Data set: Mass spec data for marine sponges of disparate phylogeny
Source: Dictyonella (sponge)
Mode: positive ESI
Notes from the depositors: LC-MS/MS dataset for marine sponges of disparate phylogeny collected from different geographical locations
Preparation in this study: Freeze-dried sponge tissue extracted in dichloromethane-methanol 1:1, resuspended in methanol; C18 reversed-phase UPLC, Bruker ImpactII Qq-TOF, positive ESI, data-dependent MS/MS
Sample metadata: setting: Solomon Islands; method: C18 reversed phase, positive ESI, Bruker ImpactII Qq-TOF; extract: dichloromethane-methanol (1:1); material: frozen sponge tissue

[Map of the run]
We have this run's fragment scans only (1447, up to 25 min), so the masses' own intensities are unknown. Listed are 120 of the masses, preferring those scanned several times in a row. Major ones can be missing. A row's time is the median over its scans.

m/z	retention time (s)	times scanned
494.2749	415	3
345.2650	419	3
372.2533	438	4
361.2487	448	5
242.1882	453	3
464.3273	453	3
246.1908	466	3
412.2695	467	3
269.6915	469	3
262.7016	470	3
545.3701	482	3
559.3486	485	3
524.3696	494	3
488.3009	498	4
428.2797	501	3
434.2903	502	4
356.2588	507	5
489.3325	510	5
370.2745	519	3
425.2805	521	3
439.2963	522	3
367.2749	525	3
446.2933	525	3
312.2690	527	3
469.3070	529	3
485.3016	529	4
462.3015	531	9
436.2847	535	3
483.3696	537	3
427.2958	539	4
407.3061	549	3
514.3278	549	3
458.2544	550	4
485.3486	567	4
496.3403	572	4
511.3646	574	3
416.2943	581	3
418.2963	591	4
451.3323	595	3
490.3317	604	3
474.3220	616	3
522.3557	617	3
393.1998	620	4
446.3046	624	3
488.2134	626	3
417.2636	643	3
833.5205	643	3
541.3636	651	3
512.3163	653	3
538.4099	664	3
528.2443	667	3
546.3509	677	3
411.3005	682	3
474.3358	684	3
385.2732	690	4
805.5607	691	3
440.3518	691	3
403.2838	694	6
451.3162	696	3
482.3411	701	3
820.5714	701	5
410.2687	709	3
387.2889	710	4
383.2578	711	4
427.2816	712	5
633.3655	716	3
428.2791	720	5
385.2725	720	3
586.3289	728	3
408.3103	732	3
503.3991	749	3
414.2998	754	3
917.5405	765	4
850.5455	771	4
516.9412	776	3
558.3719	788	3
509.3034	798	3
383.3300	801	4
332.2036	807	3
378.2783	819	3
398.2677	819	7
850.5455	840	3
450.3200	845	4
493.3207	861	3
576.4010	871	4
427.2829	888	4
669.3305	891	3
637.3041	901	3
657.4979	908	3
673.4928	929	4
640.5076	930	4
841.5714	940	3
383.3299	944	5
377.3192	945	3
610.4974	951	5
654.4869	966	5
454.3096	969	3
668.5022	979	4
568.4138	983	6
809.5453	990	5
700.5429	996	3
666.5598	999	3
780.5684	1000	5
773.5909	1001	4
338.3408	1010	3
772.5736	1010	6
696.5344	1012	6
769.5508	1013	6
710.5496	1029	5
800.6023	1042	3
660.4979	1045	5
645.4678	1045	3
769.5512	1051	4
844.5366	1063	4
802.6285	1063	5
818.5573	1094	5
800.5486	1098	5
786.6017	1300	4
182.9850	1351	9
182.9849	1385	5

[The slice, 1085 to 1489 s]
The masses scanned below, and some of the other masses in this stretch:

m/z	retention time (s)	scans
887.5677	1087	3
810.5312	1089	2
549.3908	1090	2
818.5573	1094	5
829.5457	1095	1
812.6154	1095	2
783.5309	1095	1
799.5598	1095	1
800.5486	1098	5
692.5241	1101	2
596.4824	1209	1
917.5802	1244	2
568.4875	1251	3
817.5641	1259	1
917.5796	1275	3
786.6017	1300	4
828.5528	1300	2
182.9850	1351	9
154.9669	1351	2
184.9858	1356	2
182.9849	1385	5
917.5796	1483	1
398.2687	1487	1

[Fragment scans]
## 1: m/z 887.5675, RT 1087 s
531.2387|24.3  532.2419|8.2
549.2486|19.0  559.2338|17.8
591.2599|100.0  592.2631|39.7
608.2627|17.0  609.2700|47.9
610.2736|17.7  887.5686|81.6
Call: Best ion formula, uncertain: C55H75N4O6+. This spectrum alone may not be enough to confirm it.
Peaks:
531.2387 = C33H31N4O3+
549.2486 = C33H33N4O4+
559.2338 = C34H31N4O4+
591.2599 = C35H35N4O5+
609.2700 = C35H37N4O6+
887.5686 = precursor
Structure candidates for C55H74N4O6 [M+H]+, most likely first:
Bacteriochlorophyll B, CC=C1c2cc3[nH]c4c(c3C)C(=O)C(C(=O)OC)c4c3nc(cc4[nH]c(cc(n2)C1C)c(C(C)=O)c4C)C(C)C3CCC(=O)OCC=C(C)CCCC(C)CCCC(C)CCCC(C)C (10%)
C=Cc1c2[nH]c(c1C)C=C1NC(=C3c4[nH]c(c(C)c4C(=O)C3C(=O)OC)C=c3[nH]c(c(C=O)c3CC)=C2)C(CCC(=O)OCC=C(C)CCCC(C)CCCC(C)CCCC(C)C)C1C (3%)
other (87%)

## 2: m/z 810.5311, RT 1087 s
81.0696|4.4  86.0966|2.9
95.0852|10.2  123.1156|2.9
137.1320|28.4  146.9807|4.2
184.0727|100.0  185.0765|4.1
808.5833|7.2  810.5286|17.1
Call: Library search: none. No confident formula. Fragments with one fitting formula: 95.0852 C7H11+.

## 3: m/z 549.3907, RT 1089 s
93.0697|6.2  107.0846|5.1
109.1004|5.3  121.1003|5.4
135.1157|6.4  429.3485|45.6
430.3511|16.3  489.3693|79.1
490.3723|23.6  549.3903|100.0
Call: Best ion formula, uncertain: C34H54NaO4+.
Peaks:
93.0697 = C7H9+
107.0846 = C8H11+
109.1004 = C8H13+
121.1003 = C9H13+
135.1157 = C10H15+
489.3693 = C32H50NaO2+ (C2H4O2 lost)
549.3903 = precursor

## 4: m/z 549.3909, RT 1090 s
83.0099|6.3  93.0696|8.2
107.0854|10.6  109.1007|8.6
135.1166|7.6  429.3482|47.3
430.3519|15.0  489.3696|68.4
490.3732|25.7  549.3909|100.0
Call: Best ion formula, uncertain: C34H54NaO4+.
Peaks:
83.0099 = C2H4NaO2+
93.0696 = C7H9+
107.0854 = C8H11+
109.1007 = C8H13+
135.1166 = C10H15+
489.3696 = C32H50NaO2+ (C2H4O2 lost)
549.3909 = precursor

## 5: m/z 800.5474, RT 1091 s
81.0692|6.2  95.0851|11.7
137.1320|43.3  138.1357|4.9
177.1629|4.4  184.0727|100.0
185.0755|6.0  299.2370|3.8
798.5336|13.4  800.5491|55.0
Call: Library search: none. No confident formula. Fragments with one fitting formula: 95.0851 C7H11+.

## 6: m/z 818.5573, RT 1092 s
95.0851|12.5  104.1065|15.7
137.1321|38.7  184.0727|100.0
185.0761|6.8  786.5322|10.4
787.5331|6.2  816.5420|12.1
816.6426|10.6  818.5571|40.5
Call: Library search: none. No confident formula. Mass differences fit CH4O to 786.5322. Fragments with one fitting formula: 104.1065 C5H14NO+, 95.0851 C7H11+. Often a marker: 104.1065 (choline); isomers are possible.

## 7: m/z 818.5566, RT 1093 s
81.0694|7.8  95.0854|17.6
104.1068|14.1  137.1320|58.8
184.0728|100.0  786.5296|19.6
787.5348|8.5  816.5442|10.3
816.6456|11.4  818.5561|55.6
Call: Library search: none. No confident formula. Mass differences fit CH4O to 786.5296. Fragments with one fitting formula: 104.1068 C5H14NO+, 95.0854 C7H11+, 81.0694 C6H9+.

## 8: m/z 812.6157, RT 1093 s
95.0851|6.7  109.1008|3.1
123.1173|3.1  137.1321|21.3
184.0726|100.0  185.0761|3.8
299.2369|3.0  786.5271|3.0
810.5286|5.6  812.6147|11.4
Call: PC 38:3, C46H86NO8P, [M+H]+; phosphatidylcholine by its class-specific fragments. Only the total of carbons and double bonds is known.
Peaks:
95.0851 = C7H11+
184.0726 = C5H15NO4P+
812.6147 = precursor

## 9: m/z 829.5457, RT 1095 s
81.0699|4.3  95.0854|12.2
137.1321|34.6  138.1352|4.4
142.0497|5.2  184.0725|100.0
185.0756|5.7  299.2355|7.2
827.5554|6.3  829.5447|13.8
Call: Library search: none. No confident formula. Fragments with one fitting formula: 142.0497 C6H8NO3+, 95.0854 C7H11+.

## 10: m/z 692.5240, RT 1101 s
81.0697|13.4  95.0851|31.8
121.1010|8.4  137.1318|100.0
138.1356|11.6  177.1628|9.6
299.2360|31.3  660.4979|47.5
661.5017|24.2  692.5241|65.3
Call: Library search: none. Formula candidates: C44H70NO5+, score 0.22. Mass differences fit CH4O to 660.4979. Fragments with one fitting formula: 121.1010 C9H13+, 95.0851 C7H11+, 81.0697 C6H9+.

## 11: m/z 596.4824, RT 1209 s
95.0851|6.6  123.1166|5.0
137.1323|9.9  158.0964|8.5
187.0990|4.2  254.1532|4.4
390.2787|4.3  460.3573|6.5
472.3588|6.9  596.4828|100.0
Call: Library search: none. Formula candidates: C42H62NO+, score 0.23. Fragments with one fitting formula: 158.0964 C11H12N+, 123.1166 C9H15+, 95.0851 C7H11+.

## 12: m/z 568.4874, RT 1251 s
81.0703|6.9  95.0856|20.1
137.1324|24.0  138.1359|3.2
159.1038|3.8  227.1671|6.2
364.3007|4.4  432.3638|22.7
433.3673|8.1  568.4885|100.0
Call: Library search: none. Formula candidates: C41H62N+, score 0.59. Top candidate: [M+H]+ of C41H61N. Assuming C41H62N+: assigned ions: 432.3638 C31H46N+, 364.3007 C26H38N+, 95.0856 C7H11+, 81.0703 C6H9+.

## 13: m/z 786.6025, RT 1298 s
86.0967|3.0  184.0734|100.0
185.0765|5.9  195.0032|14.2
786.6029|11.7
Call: Best ion formula, uncertain: C44H85NO8P+. This scan alone may not settle the call.
Peaks:
184.0734 = C5H15NO4P+
786.6029 = precursor

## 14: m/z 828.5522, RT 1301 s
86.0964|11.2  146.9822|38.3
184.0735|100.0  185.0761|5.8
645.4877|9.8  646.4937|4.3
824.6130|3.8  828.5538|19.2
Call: Likely the lipid PC 40:9 (C48H78NO8P, [M+H]+).
Peaks:
86.0964 = C5H12N+
184.0735 = C5H15NO4P+
828.5538 = precursor

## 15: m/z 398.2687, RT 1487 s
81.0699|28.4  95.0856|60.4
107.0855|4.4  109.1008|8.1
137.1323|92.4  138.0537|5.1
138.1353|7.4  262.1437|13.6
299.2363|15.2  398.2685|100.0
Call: Likely formula C25H35NO3 ([M+H]+, ion C25H36NO3+).
Peaks:
81.0699 = C6H9+
95.0856 = C7H11+
107.0855 = C8H11+
109.1008 = C8H13+
138.0537 = C7H8NO2+
262.1437 = C15H20NO3+
299.2363 = C21H31O+ (C4H5NO2 lost)
398.2685 = precursor

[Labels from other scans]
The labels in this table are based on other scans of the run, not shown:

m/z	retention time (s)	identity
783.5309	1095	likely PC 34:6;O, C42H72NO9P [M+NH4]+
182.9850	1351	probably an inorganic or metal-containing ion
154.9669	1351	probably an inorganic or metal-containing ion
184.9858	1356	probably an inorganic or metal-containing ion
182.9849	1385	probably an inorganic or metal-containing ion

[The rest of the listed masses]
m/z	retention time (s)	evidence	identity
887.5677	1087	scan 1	tentatively C55H75N4O6+
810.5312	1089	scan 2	unknown
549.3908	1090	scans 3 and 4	tentatively C34H54NaO4+
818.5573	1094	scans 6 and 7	unknown
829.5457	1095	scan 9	unknown
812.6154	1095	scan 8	PC 38:3, C46H86NO8P [M+H]+
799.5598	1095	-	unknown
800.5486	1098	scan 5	unknown
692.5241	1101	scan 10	unknown
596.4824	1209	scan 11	unknown
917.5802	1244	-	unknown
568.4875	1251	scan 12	unknown
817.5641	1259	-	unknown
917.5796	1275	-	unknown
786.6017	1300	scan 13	tentatively C44H85NO8P+
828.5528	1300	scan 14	likely PC 40:9, C48H78NO8P [M+H]+
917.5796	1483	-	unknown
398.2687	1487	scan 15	probably C25H35NO3 [M+H]+